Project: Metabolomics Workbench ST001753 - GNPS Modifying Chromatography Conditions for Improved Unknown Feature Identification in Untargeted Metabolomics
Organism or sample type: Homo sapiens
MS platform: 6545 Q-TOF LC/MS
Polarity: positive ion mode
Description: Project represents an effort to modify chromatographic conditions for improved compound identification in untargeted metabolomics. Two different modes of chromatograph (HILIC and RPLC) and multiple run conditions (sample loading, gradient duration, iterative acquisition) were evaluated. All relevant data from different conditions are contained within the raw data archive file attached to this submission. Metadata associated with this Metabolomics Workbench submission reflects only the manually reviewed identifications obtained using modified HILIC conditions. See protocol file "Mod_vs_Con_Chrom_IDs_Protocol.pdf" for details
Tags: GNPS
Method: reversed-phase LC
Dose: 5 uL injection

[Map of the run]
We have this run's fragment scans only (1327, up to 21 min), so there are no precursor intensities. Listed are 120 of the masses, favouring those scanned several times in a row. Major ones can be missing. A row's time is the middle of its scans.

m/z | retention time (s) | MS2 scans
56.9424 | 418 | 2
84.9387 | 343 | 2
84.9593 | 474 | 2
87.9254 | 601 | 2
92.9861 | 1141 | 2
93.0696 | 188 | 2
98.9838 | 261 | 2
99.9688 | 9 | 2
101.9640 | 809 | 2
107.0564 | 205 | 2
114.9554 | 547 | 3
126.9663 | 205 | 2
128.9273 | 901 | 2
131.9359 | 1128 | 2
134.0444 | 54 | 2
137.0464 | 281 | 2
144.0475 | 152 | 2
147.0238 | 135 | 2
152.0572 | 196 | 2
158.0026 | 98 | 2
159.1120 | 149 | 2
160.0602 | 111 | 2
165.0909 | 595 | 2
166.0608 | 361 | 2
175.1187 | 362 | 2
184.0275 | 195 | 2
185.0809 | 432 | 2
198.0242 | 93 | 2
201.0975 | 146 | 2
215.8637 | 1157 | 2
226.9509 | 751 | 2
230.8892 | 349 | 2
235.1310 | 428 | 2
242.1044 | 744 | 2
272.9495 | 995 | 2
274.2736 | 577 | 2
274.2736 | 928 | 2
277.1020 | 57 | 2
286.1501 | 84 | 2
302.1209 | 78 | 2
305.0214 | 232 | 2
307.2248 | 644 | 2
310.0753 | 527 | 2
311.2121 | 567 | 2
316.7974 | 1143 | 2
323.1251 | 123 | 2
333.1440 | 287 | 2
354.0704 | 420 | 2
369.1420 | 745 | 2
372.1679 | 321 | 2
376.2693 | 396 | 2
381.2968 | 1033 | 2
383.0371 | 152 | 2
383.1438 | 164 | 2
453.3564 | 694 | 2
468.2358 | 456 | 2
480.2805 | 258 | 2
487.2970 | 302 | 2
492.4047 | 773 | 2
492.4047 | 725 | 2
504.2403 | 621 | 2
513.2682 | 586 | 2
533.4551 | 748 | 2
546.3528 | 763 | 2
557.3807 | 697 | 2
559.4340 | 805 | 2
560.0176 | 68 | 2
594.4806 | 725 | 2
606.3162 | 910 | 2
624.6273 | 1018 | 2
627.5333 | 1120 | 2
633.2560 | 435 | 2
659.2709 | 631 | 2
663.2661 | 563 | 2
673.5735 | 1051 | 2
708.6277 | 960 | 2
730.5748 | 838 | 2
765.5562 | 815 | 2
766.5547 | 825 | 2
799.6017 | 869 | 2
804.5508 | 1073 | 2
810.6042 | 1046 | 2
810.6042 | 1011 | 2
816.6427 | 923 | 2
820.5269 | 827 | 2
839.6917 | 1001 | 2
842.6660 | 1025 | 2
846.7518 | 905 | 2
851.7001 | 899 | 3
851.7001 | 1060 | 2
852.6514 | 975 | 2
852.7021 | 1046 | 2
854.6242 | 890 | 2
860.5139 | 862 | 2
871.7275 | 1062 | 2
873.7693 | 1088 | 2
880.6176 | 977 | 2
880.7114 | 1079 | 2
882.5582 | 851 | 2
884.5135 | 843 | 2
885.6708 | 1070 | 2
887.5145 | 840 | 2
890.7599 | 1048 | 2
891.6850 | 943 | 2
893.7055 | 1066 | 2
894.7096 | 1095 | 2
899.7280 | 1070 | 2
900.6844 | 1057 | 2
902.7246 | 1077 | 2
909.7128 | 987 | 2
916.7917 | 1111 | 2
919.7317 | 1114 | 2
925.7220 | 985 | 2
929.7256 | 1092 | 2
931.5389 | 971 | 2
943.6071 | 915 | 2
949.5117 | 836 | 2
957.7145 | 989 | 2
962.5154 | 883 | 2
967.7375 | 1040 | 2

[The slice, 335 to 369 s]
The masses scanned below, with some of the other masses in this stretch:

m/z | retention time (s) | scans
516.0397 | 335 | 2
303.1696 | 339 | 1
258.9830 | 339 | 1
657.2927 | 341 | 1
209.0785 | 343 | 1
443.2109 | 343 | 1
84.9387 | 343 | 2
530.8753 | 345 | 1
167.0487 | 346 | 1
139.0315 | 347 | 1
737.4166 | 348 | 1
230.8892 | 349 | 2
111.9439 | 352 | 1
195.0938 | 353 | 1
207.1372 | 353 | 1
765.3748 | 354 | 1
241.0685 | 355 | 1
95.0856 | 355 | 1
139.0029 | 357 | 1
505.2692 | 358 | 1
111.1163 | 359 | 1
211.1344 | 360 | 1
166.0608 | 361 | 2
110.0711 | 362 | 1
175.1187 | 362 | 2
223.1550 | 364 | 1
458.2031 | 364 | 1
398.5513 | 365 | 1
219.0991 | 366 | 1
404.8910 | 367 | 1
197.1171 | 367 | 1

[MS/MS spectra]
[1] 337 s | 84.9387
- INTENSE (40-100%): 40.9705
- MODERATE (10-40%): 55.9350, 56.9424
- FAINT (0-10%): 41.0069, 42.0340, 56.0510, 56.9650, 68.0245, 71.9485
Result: Reads as inorganic or metal-containing ion.

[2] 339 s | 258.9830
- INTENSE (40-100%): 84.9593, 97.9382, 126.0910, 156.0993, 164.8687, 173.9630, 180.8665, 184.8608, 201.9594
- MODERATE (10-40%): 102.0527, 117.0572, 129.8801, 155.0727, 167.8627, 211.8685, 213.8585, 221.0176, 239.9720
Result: Ion formula probably C7H8BrN4O2+. Much of the strong signal is not assigned to this ion.

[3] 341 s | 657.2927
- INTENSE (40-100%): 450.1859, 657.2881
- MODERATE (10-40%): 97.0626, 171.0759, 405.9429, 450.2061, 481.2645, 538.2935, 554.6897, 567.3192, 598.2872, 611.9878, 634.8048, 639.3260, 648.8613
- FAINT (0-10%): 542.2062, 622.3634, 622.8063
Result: Not annotated.

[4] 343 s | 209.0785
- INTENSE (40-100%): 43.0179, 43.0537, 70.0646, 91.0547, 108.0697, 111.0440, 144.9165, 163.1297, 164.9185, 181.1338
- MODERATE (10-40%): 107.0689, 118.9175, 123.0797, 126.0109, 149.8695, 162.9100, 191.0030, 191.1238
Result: Low-mass fragments fit 70.0646 C4H8N+, 43.0537 C3H7+, 43.0179 C2H3O+.

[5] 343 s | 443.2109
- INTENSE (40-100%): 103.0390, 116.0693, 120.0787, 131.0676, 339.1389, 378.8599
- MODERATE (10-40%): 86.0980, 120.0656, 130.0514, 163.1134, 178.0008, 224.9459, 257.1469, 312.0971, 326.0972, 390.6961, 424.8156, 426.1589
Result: Low-mass fragments fit 120.0656 C4H10NO3+, 116.0693 C5H10NO2+, 103.0390 C4H7O3+.

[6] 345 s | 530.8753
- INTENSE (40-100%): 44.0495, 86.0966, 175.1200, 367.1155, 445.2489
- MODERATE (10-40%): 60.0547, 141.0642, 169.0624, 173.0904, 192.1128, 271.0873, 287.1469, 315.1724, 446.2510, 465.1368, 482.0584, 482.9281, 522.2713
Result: Low-mass fragments fit 86.0966 C5H12N+, 44.0495 C2H6N+.

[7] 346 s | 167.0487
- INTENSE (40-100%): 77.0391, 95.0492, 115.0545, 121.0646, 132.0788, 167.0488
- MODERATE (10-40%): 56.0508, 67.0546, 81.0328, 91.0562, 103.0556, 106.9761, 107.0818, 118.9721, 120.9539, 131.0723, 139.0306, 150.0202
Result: Ion formula probably C12H7O+.

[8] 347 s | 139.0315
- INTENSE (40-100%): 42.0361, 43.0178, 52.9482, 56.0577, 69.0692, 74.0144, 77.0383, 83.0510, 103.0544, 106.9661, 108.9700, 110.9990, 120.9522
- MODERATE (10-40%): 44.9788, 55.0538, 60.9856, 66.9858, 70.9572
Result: Losses from the precursor: C2H4 to 110.9990, HCl to 103.0544, C6H6 to 60.9856. Low-mass fragments fit 103.0544 C8H7+, 77.0383 C6H5+.

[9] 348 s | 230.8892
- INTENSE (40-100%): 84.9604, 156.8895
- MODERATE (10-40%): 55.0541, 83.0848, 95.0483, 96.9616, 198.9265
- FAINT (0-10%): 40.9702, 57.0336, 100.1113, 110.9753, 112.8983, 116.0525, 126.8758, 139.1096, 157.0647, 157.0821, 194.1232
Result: Losses from the precursor: C2H2O3 to 156.8895.

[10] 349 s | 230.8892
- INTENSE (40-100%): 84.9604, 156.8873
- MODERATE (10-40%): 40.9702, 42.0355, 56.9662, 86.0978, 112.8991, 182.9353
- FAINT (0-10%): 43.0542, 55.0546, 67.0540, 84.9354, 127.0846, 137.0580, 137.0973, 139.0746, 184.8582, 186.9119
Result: Losses from the precursor: C2H2O3 to 156.8873.

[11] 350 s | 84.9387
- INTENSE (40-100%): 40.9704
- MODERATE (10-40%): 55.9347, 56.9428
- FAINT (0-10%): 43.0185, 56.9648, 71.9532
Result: Reads as inorganic or metal-containing ion.

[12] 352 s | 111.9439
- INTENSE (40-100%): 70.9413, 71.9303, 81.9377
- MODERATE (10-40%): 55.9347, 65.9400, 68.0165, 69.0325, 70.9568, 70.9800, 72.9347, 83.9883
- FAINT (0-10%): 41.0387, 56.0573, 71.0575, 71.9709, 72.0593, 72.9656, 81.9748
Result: Reads as inorganic or metal-containing ion.

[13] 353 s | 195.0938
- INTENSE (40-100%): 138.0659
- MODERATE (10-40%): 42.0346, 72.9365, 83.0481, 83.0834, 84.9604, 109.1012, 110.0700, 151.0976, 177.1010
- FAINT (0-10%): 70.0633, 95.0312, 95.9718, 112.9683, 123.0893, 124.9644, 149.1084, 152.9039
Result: Low-mass fragments fit 109.1012 C8H13+, 42.0346 C2H4N+.

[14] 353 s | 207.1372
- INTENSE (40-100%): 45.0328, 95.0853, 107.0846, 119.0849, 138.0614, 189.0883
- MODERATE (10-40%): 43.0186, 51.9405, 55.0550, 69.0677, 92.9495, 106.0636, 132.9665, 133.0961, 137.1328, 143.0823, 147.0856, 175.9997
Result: Ion formula probably C13H19O2+.

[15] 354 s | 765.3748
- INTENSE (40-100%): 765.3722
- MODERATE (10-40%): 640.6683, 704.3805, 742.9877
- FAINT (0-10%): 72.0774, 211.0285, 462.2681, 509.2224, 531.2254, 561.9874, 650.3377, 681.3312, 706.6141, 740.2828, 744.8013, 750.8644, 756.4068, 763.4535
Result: Ion formula C32H54N8NaO12+; adduct and structure open. This ion alone may not settle the call.

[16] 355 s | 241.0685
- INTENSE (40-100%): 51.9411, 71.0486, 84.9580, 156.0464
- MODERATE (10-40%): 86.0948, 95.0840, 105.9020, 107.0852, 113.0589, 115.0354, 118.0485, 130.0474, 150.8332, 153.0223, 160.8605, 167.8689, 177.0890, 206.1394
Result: Low-mass fragments fit 118.0485 C4H8NO3+, 107.0852 C8H11+.

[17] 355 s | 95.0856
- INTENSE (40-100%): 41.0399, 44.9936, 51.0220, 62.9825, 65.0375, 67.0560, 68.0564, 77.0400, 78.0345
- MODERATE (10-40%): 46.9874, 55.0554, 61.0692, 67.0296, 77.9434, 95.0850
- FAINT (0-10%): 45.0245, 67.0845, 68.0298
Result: Ion formula probably C7H11+. This spectrum alone may not be enough to confirm it. Much of the strong signal is not assigned to this ion.

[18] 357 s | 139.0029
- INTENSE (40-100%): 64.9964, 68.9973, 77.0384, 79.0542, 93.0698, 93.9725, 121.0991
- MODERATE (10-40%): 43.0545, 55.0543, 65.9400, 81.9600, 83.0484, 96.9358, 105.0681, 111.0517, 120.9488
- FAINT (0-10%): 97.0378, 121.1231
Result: No confident match or formula.

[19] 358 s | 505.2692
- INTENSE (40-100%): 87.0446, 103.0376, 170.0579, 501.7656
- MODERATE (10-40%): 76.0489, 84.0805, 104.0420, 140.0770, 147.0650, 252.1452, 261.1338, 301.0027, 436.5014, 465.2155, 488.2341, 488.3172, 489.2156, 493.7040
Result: Low-mass fragments fit 87.0446 C4H7O2+, 84.0805 C5H10N+.

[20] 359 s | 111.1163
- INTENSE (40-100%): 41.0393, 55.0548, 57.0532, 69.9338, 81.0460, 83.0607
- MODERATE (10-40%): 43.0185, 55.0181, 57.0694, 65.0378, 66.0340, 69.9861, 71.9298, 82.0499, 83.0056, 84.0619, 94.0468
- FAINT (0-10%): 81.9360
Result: Ion formula probably C8H15+. This spectrum alone may not be enough to confirm it. Much of the strong signal is not assigned to this ion.

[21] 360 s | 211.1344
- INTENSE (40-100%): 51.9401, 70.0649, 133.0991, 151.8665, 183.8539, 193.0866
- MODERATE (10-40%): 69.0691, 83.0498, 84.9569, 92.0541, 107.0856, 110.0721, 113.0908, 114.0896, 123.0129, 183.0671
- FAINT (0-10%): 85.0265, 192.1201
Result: Low-mass fragments fit 107.0856 C8H11+, 83.0498 C5H7O+.

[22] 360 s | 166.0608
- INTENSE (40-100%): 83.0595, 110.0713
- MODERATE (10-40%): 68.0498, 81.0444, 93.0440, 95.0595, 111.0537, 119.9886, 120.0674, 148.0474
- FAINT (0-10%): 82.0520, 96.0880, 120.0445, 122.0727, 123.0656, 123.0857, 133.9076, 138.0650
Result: Ion formula C7H8N3O2+; adduct and structure open. Class: Carboxylic acids and derivatives.
Fragment ions:
m/z 68.0498 C4H6N+ (loss of C3H2N2O2)
m/z 81.0444 C4H5N2+ (loss of C3H3NO2)
m/z 83.0595 C4H7N2+ (loss of C3HNO2)
m/z 93.0440 C5H5N2+ (loss of C2H3NO2)
m/z 95.0595 C5H7N2+ (loss of C2HNO2)
m/z 110.0713 C5H8N3+ (loss of C2O2)
m/z 138.0650 C6H8N3O+ (loss of CO)

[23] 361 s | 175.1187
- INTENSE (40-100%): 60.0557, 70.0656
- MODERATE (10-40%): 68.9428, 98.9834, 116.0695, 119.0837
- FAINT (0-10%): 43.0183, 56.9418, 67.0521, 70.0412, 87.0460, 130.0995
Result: [M+H]+ of C6H14N4O2; a weak lead is Arginine, NC(N)=NCCCC(N)C(=O)O or something close to it. Class: Carboxylic acids and derivatives.
Fragment ions:
m/z 43.0183 C2H3O+
m/z 70.0656 C4H8N+
m/z 116.0695 C5H10NO2+ (loss of CH5N3)
Candidates for C6H14N4O2 [M+H]+, with the chance of each:
Arginine, NC(N)=NCCCC(N)C(=O)O 43%
other 57%

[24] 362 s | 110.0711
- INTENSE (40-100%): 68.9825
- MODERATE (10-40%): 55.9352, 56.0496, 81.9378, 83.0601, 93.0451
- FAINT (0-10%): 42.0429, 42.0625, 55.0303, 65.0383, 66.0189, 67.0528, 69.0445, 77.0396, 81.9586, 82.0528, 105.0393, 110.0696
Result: Ion formula C5H8N3+; adduct and structure open. Possibly formed in the source. Much of the strong signal is not assigned to this ion.

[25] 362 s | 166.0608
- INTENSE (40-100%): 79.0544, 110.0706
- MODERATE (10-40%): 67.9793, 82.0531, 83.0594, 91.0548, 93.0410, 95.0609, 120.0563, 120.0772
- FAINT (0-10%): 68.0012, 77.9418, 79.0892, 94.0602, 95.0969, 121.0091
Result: Ion formula probably C7H8N3O2+.
Fragment ions:
m/z 79.0544 C6H7+ (loss of CHN3O2)
m/z 83.0594 C4H7N2+ (loss of C3HNO2)
m/z 95.0609 C5H7N2+ (loss of C2HNO2)
m/z 110.0706 C5H8N3+ (loss of C2O2)
m/z 120.0563 C6H6N3+ (loss of CH2O2)

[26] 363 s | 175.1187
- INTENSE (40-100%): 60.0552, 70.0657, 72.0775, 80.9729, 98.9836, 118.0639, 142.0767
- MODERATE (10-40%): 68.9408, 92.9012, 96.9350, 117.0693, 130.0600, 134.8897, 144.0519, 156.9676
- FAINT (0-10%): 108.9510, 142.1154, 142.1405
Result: Ion formula probably C6H15N4O2+. Much of the strong signal is not assigned to this ion.

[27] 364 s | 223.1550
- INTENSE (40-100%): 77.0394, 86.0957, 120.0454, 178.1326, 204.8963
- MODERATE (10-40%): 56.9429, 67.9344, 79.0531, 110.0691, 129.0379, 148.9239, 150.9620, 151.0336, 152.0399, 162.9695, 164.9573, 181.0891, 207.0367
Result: Ion formula probably C11H19N4O+. This spectrum alone may not be enough to confirm it. Much of the strong signal is not assigned to this ion.

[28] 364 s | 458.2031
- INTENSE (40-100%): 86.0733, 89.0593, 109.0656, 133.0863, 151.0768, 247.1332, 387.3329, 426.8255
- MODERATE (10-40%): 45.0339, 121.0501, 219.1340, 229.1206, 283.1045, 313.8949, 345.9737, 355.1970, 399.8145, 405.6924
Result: Ion formula probably C21H32NO10+.

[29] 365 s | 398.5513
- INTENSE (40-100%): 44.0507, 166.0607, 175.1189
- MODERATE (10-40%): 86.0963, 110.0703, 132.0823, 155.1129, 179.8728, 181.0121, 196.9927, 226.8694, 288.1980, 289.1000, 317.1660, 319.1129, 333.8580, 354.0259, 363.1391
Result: Low-mass fragments fit 86.0963 C5H12N+.

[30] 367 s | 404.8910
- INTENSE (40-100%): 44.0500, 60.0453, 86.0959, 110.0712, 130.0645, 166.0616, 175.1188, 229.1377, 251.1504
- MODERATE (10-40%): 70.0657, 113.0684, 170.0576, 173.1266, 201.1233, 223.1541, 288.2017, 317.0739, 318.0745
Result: Low-mass fragments fit 130.0645 C9H8N+, 86.0959 C5H12N+, 70.0657 C4H8N+, 60.0453 C2H6NO+, 44.0500 C2H6N+.

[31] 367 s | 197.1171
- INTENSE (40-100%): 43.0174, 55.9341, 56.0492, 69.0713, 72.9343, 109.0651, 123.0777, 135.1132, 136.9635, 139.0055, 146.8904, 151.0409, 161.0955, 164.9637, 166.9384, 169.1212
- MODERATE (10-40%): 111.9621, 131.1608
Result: Losses from the precursor: CO to 169.1212, 2 H2O to 161.0955. Low-mass fragments fit 43.0174 C2H3O+.

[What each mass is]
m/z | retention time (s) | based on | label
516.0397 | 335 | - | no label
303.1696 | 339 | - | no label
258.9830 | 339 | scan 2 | tentatively C7H8BrN4O2+ (the spectrum may be mixed)
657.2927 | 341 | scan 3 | no label
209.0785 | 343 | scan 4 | no label
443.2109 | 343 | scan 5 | no label
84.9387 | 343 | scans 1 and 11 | probably an inorganic or metal-containing ion
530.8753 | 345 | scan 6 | no label
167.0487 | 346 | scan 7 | tentatively C12H7O+
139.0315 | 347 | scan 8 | no label
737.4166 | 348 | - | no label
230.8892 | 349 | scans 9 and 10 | no label
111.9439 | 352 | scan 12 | probably an inorganic or metal-containing ion
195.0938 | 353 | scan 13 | no label
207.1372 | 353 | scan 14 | tentatively C13H19O2+
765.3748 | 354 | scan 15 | probably C32H54N8NaO12+
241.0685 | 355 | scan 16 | no label
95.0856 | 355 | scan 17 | tentatively C7H11+ (the spectrum may be mixed)
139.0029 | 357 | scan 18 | no label
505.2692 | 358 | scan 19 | no label
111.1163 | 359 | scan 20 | tentatively C8H15+ (the spectrum may be mixed)
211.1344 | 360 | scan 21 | no label
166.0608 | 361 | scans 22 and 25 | C7H8N3O2+
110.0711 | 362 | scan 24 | probably C5H8N3+ (the spectrum may be mixed)
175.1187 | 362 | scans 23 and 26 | tentatively Arginine or an isomer, C6H14N4O2 [M+H]+
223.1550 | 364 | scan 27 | tentatively C11H19N4O+ (the spectrum may be mixed)
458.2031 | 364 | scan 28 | tentatively C21H32NO10+
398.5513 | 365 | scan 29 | no label
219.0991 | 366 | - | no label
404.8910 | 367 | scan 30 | no label
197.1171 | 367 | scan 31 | no label